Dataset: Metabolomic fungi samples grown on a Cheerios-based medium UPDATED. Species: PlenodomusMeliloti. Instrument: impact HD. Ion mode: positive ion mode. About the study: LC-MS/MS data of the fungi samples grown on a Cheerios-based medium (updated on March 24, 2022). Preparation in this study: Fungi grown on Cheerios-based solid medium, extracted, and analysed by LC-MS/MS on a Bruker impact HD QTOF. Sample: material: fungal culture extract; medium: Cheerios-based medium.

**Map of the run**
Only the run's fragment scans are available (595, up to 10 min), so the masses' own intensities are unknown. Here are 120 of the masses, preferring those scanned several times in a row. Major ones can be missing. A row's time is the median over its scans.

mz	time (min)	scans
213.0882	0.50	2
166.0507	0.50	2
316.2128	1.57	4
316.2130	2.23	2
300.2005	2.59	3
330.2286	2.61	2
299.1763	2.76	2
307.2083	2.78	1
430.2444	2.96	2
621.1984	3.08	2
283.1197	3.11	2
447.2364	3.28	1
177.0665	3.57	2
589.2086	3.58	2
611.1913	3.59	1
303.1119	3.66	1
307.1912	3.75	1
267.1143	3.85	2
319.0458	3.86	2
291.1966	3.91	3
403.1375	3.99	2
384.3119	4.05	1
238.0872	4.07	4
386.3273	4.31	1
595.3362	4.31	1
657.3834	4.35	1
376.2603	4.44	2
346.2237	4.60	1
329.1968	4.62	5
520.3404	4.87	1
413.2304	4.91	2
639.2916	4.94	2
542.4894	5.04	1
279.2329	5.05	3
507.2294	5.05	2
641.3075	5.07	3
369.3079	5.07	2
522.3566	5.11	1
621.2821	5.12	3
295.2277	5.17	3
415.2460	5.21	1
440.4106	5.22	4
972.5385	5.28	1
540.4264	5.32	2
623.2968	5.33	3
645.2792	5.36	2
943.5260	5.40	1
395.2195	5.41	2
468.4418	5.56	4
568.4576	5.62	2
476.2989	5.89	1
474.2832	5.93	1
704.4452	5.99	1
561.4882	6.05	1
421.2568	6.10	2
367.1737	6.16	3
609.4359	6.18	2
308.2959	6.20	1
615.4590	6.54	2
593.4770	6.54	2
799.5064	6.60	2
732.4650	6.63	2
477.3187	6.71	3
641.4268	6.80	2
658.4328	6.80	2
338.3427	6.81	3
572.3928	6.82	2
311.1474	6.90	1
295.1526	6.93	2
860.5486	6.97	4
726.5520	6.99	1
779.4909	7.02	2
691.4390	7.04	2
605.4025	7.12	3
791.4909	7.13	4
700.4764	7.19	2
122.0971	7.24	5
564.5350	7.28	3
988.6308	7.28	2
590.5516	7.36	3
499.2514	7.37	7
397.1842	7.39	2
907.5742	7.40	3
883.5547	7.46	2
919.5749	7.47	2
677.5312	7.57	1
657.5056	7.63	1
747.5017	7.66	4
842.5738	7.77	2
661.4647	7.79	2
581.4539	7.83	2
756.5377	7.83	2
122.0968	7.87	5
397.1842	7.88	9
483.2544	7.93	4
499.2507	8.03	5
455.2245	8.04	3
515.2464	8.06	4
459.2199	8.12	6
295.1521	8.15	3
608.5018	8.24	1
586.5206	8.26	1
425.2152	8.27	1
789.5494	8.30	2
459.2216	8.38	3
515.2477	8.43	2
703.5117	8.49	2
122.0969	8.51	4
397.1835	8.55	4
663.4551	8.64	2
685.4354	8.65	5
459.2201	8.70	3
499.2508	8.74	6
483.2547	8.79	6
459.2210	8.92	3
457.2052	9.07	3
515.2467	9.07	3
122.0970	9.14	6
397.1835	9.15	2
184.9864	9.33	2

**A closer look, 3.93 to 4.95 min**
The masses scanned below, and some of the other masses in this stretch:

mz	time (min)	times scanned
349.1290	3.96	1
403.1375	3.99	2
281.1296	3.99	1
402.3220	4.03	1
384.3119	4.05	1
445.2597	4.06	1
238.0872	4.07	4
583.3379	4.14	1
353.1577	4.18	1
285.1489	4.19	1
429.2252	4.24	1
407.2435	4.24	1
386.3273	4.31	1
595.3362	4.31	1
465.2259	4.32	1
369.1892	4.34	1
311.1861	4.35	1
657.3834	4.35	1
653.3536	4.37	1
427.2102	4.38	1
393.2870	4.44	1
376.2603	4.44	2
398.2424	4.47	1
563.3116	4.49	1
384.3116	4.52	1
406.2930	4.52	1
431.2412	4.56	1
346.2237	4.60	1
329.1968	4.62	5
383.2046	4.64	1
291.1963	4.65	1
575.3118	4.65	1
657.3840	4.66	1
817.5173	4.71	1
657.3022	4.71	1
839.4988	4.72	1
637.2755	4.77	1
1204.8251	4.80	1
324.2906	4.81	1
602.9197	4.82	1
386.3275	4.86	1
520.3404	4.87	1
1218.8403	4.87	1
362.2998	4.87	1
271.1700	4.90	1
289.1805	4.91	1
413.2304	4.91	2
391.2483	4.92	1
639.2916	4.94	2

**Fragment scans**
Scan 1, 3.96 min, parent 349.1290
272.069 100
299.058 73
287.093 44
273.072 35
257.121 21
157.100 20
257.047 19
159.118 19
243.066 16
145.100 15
The ion is C18H21O7+.
Peaks:
  m/z 159.118 C12H15+
  m/z 243.066 C14H11O4+
  m/z 272.069 C15H12O5+•
  m/z 287.093 C16H15O5+ (C2H6O2 lost)

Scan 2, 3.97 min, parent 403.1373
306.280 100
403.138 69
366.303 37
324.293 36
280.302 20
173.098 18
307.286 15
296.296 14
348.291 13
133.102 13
Ion formula probably C19H24NaO8+. Some main peaks are unassigned, so the spectrum may be mixed.

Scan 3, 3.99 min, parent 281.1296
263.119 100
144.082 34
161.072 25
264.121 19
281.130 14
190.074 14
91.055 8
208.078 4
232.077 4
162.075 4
Likely formula C17H16N2O2 ([M+H]+, ion C17H17N2O2+).
Possible structures for C17H16N2O2 [M+H]+ (probability):
  Cn1c(C(O)Cc2ccccc2)nc2ccccc2c1=O (in silico), p=14%
  cyclopeptine, CN1C(=O)c2ccccc2NC(=O)C1Cc1ccccc1, p=5%
  not listed, p=81%
Peaks:
  m/z 91.055 C7H7+
  m/z 144.082 C10H10N+
  m/z 161.072 C9H9N2O+
  m/z 190.074 C10H10N2O2+•
  m/z 208.078 C14H10NO+ (C3H7NO lost)
  m/z 232.077 C16H10NO+
  m/z 263.119 C17H15N2O+ (H2O lost)

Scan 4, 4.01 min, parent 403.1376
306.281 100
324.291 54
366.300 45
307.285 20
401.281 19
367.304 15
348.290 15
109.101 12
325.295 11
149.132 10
Ion formula probably C19H24NaO8+. A better scan would help confirm this. Some main peaks are unassigned, so the spectrum may be mixed.

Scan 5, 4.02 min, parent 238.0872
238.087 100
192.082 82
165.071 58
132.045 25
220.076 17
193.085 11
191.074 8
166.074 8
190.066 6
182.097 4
Putatively Viridicatin (C15H11NO2, [M+H]+): O=c1[nH]c2ccccc2c(-c2ccccc2)c1O Ambiguous: O=c1[nH]c2ccccc2c(O)c1-c1ccccc1 fits too. Belongs to Organoheterocyclic compounds > Quinolines and derivatives.
Peaks:
  m/z 132.045 C8H6NO+
  m/z 165.071 C13H9+ (C2H3NO2 lost)
  m/z 182.097 C13H12N+ (C2O2 lost)
  m/z 192.082 C14H10N+ (CH2O2 lost)
  m/z 220.076 C15H10NO+ (H2O lost)
  m/z 238.087 precursor

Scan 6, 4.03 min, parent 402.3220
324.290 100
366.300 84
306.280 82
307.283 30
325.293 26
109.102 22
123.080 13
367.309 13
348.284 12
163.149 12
Likely formula C22H43NO5 ([M+H]+, ion C22H44NO5+).
Peaks:
  m/z 109.102 C8H13+
  m/z 123.080 C8H11O+
  m/z 163.149 C12H19+
  m/z 306.280 C20H36NO+
  m/z 324.290 C20H38NO2+ (C2H6O3 lost)
  m/z 366.300 C22H40NO3+ (2 H2O lost)

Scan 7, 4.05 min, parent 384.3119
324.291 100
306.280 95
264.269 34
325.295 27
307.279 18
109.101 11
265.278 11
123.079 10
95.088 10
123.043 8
Comes out with scan 6, and the two masses fit one molecule, C22H43NO5, as [M+H]+ there and [M+H-H2O]+ here. That would make the ion C22H42NO4+.
Peaks:
  m/z 109.101 C8H13+
  m/z 264.269 C18H34N+
  m/z 306.280 C20H36NO+ (C2H6O3 lost)
  m/z 324.291 C20H38NO2+ (C2H4O2 lost)

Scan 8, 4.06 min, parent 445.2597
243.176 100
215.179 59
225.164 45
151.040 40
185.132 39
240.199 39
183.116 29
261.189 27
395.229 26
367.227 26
The ion is C26H37O6+.
Peaks:
  m/z 151.040 C8H7O3+
  m/z 183.116 C14H15+
  m/z 185.132 C14H17+
  m/z 215.179 C16H23+
  m/z 225.164 C17H21+
  m/z 243.176 C17H23O+
  m/z 367.227 C24H31O3+ (C2H6O3 lost)

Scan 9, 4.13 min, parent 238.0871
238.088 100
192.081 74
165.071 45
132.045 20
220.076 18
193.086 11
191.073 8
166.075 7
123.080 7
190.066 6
[M+H]+ of C15H11NO2; best candidate, uncertain: Viridicatin, Oc1nc2ccccc2c(-c2ccccc2)c1O. Likely class: Quinolines and derivatives.
Possible structures for C15H11NO2 [M+H]+ (probability):
  Viridicatin, Oc1nc2ccccc2c(-c2ccccc2)c1O, p=64%
  5-hydroxy-3-phenyl-1H-quinolin-2-one, O=c1[nH]c2cccc(O)c2cc1-c1ccccc1, p=8%
  3-hydroxy-2-phenyl-1H-quinolin-4-one, O=c1c(O)c(-c2ccccc2)[nH]c2ccccc12, p=4%
  not listed, p=24%
Peaks:
  m/z 132.045 C8H6NO+
  m/z 165.071 C13H9+ (C2H3NO2 lost)
  m/z 190.066 C14H8N+ (CH4O2 lost)
  m/z 191.073 C14H9N+•
  m/z 192.081 C14H10N+ (CH2O2 lost)
  m/z 220.076 C15H10NO+ (H2O lost)
  m/z 238.088 precursor

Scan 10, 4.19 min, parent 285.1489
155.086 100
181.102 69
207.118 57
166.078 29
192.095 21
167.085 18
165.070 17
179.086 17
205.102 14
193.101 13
Likely formula C18H20O3 ([M+H]+, ion C18H21O3+). Likely class: Naphthalenes.
Possible structures for C18H20O3 [M+H]+ (probability):
  Solistatin, Cc1ccc2ccccc2c1CCC1CC(O)CC(=O)O1, p=47%
  not listed, p=53%
Peaks:
  m/z 155.086 C12H11+
  m/z 165.070 C13H9+
  m/z 166.078 C13H10+•
  m/z 179.086 C14H11+
  m/z 181.102 C14H13+
  m/z 192.095 C15H12+•
  m/z 193.101 C15H13+ (C3H8O3 lost)
  m/z 205.102 C16H13+
  m/z 207.118 C16H15+ (C2H6O3 lost)

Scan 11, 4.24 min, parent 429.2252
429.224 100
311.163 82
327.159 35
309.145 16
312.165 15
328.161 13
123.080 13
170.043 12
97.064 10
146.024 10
Ion formula probably C23H34NaO6+.
Peaks:
  m/z 97.064 C4H10NaO+
  m/z 123.080 C8H11O+
  m/z 309.145 C18H22NaO3+
  m/z 429.224 precursor

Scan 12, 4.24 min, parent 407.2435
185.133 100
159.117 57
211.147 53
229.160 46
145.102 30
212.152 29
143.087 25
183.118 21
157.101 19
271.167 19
Small ions: 159.117 C12H15+, 157.101 C12H13+, 145.102 C11H13+, 143.087 C11H11+.

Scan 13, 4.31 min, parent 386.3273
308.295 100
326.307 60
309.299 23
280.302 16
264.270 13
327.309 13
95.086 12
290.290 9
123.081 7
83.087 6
The ion is C22H44NO4+.
Peaks:
  m/z 95.086 C7H11+
  m/z 123.081 C8H11O+
  m/z 264.270 C18H34N+
  m/z 280.302 C19H38N+
  m/z 308.295 C20H38NO+ (C2H6O3 lost)
  m/z 326.307 C20H40NO2+ (C2H4O2 lost)

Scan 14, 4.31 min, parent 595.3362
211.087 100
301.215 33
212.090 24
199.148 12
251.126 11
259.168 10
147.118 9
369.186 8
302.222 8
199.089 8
Likely formula C34H46N2O7 ([M+H]+, ion C34H47N2O7+).
Peaks:
  m/z 147.118 C11H15+
  m/z 199.089 C12H11N2O+
  m/z 199.148 C15H19+
  m/z 211.087 C13H11N2O+
  m/z 251.126 C9H19N2O6+
  m/z 259.168 C12H23N2O4+
  m/z 301.215 C15H29N2O4+

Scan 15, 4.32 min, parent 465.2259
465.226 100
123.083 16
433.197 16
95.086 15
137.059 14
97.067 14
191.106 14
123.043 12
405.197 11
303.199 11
Ion formula probably C26H34NaO6+.

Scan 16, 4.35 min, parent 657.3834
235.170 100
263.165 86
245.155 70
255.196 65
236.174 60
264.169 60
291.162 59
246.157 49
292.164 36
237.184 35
The ion is C34H57O12+.
Peaks:
  m/z 235.170 C15H23O2+
  m/z 245.155 C16H21O2+
  m/z 255.196 C15H27O3+
  m/z 263.165 C16H23O3+
  m/z 291.162 C17H23O4+

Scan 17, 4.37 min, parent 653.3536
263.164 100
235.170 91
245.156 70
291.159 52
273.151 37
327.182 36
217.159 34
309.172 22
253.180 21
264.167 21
The ion is C34H53O12+.
Peaks:
  m/z 217.159 C15H21O+
  m/z 235.170 C15H23O2+
  m/z 245.156 C16H21O2+
  m/z 253.180 C15H25O3+
  m/z 263.164 C16H23O3+
  m/z 273.151 C17H21O3+
  m/z 291.159 C17H23O4+
  m/z 309.172 C17H25O5+
  m/z 327.182 C17H27O6+

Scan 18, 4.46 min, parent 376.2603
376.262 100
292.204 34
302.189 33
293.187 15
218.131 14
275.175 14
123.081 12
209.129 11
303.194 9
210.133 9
[M+H]+ of C21H33N3O3; best candidate, uncertain: CC(C)(C)C(=O)Nc1cc(NC(=O)C(C)(C)C)cc(NC(=O)C(C)(C)C)c1. Likely class: Benzene and substituted derivatives.
Possible structures for C21H33N3O3 [M+H]+ (probability):
  CC(C)(C)C(=O)Nc1cc(NC(=O)C(C)(C)C)cc(NC(=O)C(C)(C)C)c1, p=66%
  not listed, p=34%
Peaks:
  m/z 123.081 C8H11O+
  m/z 209.129 C11H17N2O2+
  m/z 275.175 C16H23N2O2+
  m/z 292.204 C16H26N3O2+ (C5H8O lost)
  m/z 293.187 C16H25N2O3+ (C5H9N lost)
  m/z 302.189 C17H24N3O2+ (C4H10O lost)
  m/z 376.262 precursor

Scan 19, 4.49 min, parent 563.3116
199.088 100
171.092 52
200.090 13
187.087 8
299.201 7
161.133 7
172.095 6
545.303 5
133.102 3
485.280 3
Teraspiridole A, C33H42N2O6, [M+H]+, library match (level 2). SMILES CC(=O)OC1CC2C(C)(C)OC(=O)C=CC2(C)C2CCC3(C)OC4(CC3C12C)c1ccccc1N1C(=O)C(C)NC14 Isomers are not excluded. Class: Organoheterocyclic compounds > Naphthofurans.
Peaks:
  m/z 133.102 C10H13+
  m/z 161.133 C12H17+
  m/z 171.092 C11H11N2+
  m/z 187.087 C11H11N2O+
  m/z 199.088 C12H11N2O+
  m/z 299.201 C20H27O2+
  m/z 545.303 C33H41N2O5+ (H2O lost)

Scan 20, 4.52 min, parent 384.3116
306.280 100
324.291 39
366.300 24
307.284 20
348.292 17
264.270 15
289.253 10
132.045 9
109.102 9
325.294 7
The ion is C22H42NO4+.
Peaks:
  m/z 109.102 C8H13+
  m/z 132.045 C8H6NO+
  m/z 264.270 C18H34N+
  m/z 289.253 C20H33O+
  m/z 306.280 C20H36NO+ (C2H6O3 lost)
  m/z 324.291 C20H38NO2+ (C2H4O2 lost)
  m/z 348.292 C22H38NO2+ (2 H2O lost)
  m/z 366.300 C22H40NO3+ (H2O lost)

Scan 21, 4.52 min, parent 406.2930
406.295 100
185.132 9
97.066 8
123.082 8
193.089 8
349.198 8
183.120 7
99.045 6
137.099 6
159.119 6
The ion is C22H41NNaO4+. Another ion of the same compound would help confirm this.

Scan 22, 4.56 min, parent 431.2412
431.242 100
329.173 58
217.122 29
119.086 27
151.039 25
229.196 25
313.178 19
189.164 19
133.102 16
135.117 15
Small ions: 135.117 C10H15+, 133.102 C10H13+, 119.086 C9H11+.

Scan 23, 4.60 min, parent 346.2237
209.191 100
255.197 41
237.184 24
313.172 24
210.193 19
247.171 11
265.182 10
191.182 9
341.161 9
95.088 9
[M+NH4]+ of C17H28O6; probably CCCCCCCCCCC(C(=O)O)C1(C(=O)O)CCC(=O)O1 or a near isomer.
Possible structures for C17H28O6 [M+NH4]+ (probability):
  CCCCCCCCCCC(C(=O)O)C1(C(=O)O)CCC(=O)O1, p=43%
  not listed, p=57%
Peaks:
  m/z 191.182 C14H23+
  m/z 209.191 C14H25O+
  m/z 247.171 C16H23O2+
  m/z 255.197 C15H27O3+ (C2H5NO3 lost)
  m/z 265.182 C16H25O3+

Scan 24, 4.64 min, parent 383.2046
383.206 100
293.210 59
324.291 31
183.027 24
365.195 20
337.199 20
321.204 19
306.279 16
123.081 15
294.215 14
[M+Na]+ of C18H32O7; a weak lead is CCCCCCCCCCC(C(=O)O)C(O)(CCC(=O)OC)C(=O)O or something close to it. Likely class: Carboxylic acids and derivatives. A better scan would help confirm this.
Possible structures for C18H32O7 [M+Na]+ (probability):
  CCCCCCCCCCC(C(=O)O)C(O)(CCC(=O)OC)C(=O)O, p=23%
  2-(6-ethoxycarbonylundecan-6-yl)-2-hydroxybutanedioic acid, CCCCCC(CCCCC)(C(=O)OCC)C(O)(CC(=O)O)C(=O)O, p=5%
  not listed, p=72%
Peaks:
  m/z 123.081 C8H11O+
  m/z 183.027 C6H8NaO5+
  m/z 293.210 C16H30NaO3+ (C2H2O4 lost)
  m/z 321.204 C17H30NaO4+ (CH2O3 lost)
  m/z 337.199 C17H30NaO5+ (CH2O2 lost)
  m/z 365.195 C18H30NaO6+ (H2O lost)
  m/z 383.206 precursor

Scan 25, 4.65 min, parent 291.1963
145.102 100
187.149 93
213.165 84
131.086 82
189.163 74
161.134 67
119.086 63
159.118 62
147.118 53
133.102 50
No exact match. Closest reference: 4-hydroxy-6-[2-(2-methyl-1,2,4a,5,6,7,8,8a-octahydronaphthalen-1-yl)ethyl]oxan-2-one, CC1C=CC2CCCCC2C1CCC1CC(O)CC(=O)O1 ([M+H]+ 293.2111), shifted by -2.0157 (-H2). (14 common, 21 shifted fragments) That gives C18H26O3 ([M+H]+). Suggests two fewer hydrogens (one more ring or double bond). The formula is firmer than the structure.
Peaks:
  m/z 119.086 C9H11+
  m/z 131.086 C10H11+
  m/z 133.102 C10H13+
  m/z 145.102 C11H13+
  m/z 147.118 C11H15+
  m/z 159.118 C12H15+
  m/z 161.134 C12H17+
  m/z 187.149 C14H19+
  m/z 213.165 C16H21+ (C2H6O3 lost)

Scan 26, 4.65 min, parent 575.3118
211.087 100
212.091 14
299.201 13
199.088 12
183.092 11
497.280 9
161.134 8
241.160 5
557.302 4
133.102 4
Likely formula C34H42N2O6 ([M+H]+, ion C34H43N2O6+). Likely class: Naphthofurans.
Peaks:
  m/z 161.134 C12H17+
  m/z 183.092 C12H11N2+
  m/z 199.088 C12H11N2O+
  m/z 211.087 C13H11N2O+
  m/z 241.160 C17H21O+
  m/z 299.201 C20H27O2+
  m/z 497.280 C32H37N2O3+ (C2H6O3 lost)
  m/z 557.302 C34H41N2O5+ (H2O lost)

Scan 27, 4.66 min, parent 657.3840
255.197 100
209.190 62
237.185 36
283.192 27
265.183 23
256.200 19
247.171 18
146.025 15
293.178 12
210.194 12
Comes out with scan 23, and together they fit one molecule, C17H28O6, as [M+NH4]+ there and [2M+H]+ here. That would make the ion C34H57O12+.
Peaks:
  m/z 209.190 C14H25O+
  m/z 237.185 C15H25O2+
  m/z 247.171 C16H23O2+
  m/z 255.197 C15H27O3+
  m/z 283.192 C16H27O4+
  m/z 293.178 C17H25O4+

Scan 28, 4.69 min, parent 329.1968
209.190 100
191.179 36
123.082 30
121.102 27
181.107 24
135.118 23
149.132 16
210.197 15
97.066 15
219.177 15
Appears at about the same time as scan 23, and together they fit one molecule, C17H28O6, as [M+NH4]+ there and [M+H]+ here. [M+H]+ of C17H28O6; probably CCCCCCCCCCC(C(=O)O)C1(C(=O)O)CCC(=O)O1 or a near isomer.
Peaks:
  m/z 97.066 C6H9O+
  m/z 121.102 C9H13+
  m/z 135.118 C10H15+
  m/z 149.132 C11H17+
  m/z 181.107 C7H17O5+
  m/z 209.190 C14H25O+
  m/z 219.177 C15H23O+

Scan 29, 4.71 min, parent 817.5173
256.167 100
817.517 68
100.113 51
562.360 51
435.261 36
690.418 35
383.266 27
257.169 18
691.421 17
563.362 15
Ion formula probably C41H69N8O9+.
Peaks:
  m/z 100.113 C6H14N+
  m/z 256.167 C12H22N3O3+
  m/z 817.517 precursor

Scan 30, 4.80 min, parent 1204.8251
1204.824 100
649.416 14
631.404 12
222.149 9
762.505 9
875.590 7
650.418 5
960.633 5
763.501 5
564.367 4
The ion is C61H110N11O13+. Likely class: Peptidomimetics.
Peaks:
  m/z 222.149 C13H20NO2+
  m/z 1204.824 precursor

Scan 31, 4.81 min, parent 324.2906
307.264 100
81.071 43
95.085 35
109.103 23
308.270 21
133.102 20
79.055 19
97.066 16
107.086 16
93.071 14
Likely formula C20H37NO2 ([M+H]+, ion C20H38NO2+).
Peaks:
  m/z 79.055 C6H7+
  m/z 81.071 C6H9+
  m/z 93.071 C7H9+
  m/z 95.085 C7H11+
  m/z 97.066 C6H9O+
  m/z 107.086 C8H11+
  m/z 109.103 C8H13+
  m/z 133.102 C10H13+
  m/z 307.264 C20H35O2+ (NH3 lost)

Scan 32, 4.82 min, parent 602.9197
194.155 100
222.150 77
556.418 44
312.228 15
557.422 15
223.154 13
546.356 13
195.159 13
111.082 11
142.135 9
Small ions: 111.082 C7H11O+.

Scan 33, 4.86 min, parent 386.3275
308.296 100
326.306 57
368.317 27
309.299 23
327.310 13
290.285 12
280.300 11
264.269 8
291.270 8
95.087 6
The ion is C22H44NO4+.
Peaks:
  m/z 95.087 C7H11+
  m/z 264.269 C18H34N+
  m/z 280.300 C19H38N+
  m/z 290.285 C20H36N+
  m/z 291.270 C20H35O+
  m/z 308.296 C20H38NO+ (C2H6O3 lost)
  m/z 326.306 C20H40NO2+ (C2H4O2 lost)
  m/z 368.317 C22H42NO3+ (H2O lost)

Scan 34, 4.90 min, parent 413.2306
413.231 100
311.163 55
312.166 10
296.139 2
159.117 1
[M+Na]+ of C23H34O5; best candidate, uncertain: Mevastatin, CCC(C)C(=O)OC1CCC=C2C=CC(C)C(CCC3CC(O)CC(=O)O3)C21. Likely class: Lactones.
Possible structures for C23H34O5 [M+Na]+ (probability):
  Mevastatin, CCC(C)C(=O)OC1CCC=C2C=CC(C)C(CCC3CC(O)CC(=O)O3)C21, p=63%
  CCC(C)C(=O)OC1CC(C)C=C2C=CCC(CCC3CC(O)CC(=O)O3)C21, p=14%
  CCC(C)C(=O)OC1CC(C)C=C2C=CC(C)C(CC3CC(O)CC(=O)O3)C21, p=7%
  CCC(C)C(=O)OC12CCC(O)C=C1C=CC(C)C2CCC1CCCC(=O)O1, p=3%
  not listed, p=13%
Peaks:
  m/z 311.163 C18H24NaO3+
  m/z 413.231 precursor

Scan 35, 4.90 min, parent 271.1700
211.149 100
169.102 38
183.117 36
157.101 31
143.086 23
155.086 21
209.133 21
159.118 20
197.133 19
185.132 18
The ion is C18H23O2+.
Peaks:
  m/z 143.086 C11H11+
  m/z 155.086 C12H11+
  m/z 157.101 C12H13+
  m/z 159.118 C12H15+
  m/z 169.102 C13H13+
  m/z 183.117 C14H15+ (C4H8O2 lost)
  m/z 185.132 C14H17+ (C4H6O2 lost)
  m/z 197.133 C15H17+ (C3H6O2 lost)
  m/z 209.133 C16H17+ (C2H6O2 lost)
  m/z 211.149 C16H19+ (C2H4O2 lost)

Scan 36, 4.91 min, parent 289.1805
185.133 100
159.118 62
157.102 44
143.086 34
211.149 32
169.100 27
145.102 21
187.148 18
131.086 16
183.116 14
The ion is C18H25O3+.
Possible structures for C18H26O4 [M+H-H2O]+ (probability):
  Compactin diol lactone, CC1C=CC2=CCCC(O)C2C1CCC1CC(O)CC(=O)O1, p=10%
  CC1C=C2C=CCC(CCC3CC(O)CC(=O)O3)C2C(O)C1, p=7%
  not listed, p=83%
Peaks:
  m/z 131.086 C10H11+
  m/z 143.086 C11H11+
  m/z 145.102 C11H13+
  m/z 157.102 C12H13+
  m/z 159.118 C12H15+
  m/z 185.133 C14H17+
  m/z 187.148 C14H19+
  m/z 211.149 C16H19+ (C2H6O3 lost)

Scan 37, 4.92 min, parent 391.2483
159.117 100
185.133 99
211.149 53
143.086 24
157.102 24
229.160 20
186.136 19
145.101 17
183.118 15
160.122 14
Appears at about the same time as scan 34, and together they fit one molecule, C23H34O5, as [M+Na]+ there and [M+H]+ here. Level 2: Mevastatin | C23H34O5 | [M+H]+ | CCC(C)C(=O)OC1CCC=C2C=CC(C)C(CCC3CC(O)CC(=O)O3)C21 Stereochemistry is not determined. Compound class: Organoheterocyclic compounds / Lactones.
Peaks:
  m/z 143.086 C11H11+
  m/z 145.101 C11H13+
  m/z 157.102 C12H13+
  m/z 159.117 C12H15+
  m/z 183.118 C14H15+
  m/z 185.133 C14H17+
  m/z 211.149 C16H19+
  m/z 229.160 C16H21O+

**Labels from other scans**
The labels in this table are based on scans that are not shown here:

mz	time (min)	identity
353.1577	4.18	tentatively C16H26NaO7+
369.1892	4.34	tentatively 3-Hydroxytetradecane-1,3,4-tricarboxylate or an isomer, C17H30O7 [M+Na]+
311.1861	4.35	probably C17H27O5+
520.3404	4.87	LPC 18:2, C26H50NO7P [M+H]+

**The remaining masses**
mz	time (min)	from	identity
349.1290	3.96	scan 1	C18H21O7+
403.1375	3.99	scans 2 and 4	tentatively C19H24NaO8+ (the spectrum may be mixed)
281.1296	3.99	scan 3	probably C17H16N2O2 [M+H]+
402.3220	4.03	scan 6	probably C22H43NO5 [M+H]+
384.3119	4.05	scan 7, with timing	probably [M+H-H2O]+ of the molecule that gives 402.3220 (C22H43NO5)
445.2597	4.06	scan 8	C26H37O6+
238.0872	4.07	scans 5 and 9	putatively Viridicatin or an isomer, C15H11NO2 [M+H]+
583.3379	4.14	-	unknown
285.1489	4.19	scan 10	probably C18H20O3 [M+H]+
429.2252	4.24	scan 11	tentatively C23H34NaO6+
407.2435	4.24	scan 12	unknown
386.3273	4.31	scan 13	C22H44NO4+
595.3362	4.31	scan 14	probably C34H46N2O7 [M+H]+
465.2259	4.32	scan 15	tentatively C26H34NaO6+
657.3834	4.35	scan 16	C34H57O12+
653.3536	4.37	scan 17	C34H53O12+
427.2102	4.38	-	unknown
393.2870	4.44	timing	probably [M+NH4]+ of the molecule that gives 376.2603 (C21H33N3O3), usually a lab contaminant
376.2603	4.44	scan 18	tentatively CC(C)(C)C(=O)Nc1cc(NC(=O)C(C)(C)C)cc(NC(=O)C(C)(C)C)c1, C21H33N3O3 [M+H]+, usually a lab contaminant
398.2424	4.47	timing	probably [M+Na]+ of the molecule that gives 376.2603 (C21H33N3O3), usually a lab contaminant
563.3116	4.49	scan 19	putatively Teraspiridole A, C33H42N2O6 [M+H]+
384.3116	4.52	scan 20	C22H42NO4+
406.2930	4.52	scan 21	probably C22H41NNaO4+
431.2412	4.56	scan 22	unknown
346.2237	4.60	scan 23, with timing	probably [M+NH4]+ of the molecule that gives 329.1968 (likely CCCCCCCCCCC(C(=O)O)C1(C(=O)O)CCC(=O)O1 or an isomer)
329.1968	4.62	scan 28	likely CCCCCCCCCCC(C(=O)O)C1(C(=O)O)CCC(=O)O1 or an isomer, C17H28O6 [M+H]+
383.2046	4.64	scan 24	tentatively CCCCCCCCCCC(C(=O)O)C(O)(CCC(=O)OC)C(=O)O or an isomer, C18H32O7 [M+Na]+
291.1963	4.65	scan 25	probably C18H26O3 [M+H]+
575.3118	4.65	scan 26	probably C34H42N2O6 [M+H]+
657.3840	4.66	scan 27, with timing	probably [2M+H]+ of the molecule that gives 329.1968 (likely CCCCCCCCCCC(C(=O)O)C1(C(=O)O)CCC(=O)O1 or an isomer)
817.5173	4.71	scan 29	tentatively C41H69N8O9+
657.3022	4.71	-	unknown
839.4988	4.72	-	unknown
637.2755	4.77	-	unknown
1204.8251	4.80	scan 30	C61H110N11O13+
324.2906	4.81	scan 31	probably C20H37NO2 [M+H]+
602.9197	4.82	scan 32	unknown
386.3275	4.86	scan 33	C22H44NO4+
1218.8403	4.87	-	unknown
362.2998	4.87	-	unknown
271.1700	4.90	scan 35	C18H23O2+
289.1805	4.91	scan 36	C18H25O3+
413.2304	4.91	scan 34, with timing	probably [M+Na]+ of the molecule that gives 391.2483 (putatively Mevastatin)
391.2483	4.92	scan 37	putatively Mevastatin, C23H34O5 [M+H]+
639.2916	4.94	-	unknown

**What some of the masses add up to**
- At 4.03 min, 2 masses probably come from one molecule, C22H43NO5: 402.3220 [M+H]+ and 384.3119 [M+H-H2O]+.
- At 4.44 min, 3 masses probably come from one molecule, tentatively CC(C)(C)C(=O)Nc1cc(NC(=O)C(C)(C)C)cc(NC(=O)C(C)(C)C)c1 (C21H33N3O3), usually a lab contaminant: 376.2603 [M+H]+, 398.2424 [M+Na]+ and 393.2870 [M+NH4]+.
- At 4.62 min, 3 masses probably come from one molecule, likely CCCCCCCCCCC(C(=O)O)C1(C(=O)O)CCC(=O)O1 or an isomer (C17H28O6): 329.1968 [M+H]+, 346.2237 [M+NH4]+ and 657.3840 [2M+H]+.
- At 4.92 min, 2 masses probably come from one molecule, putatively Mevastatin (C23H34O5): 391.2483 [M+H]+ and 413.2304 [M+Na]+.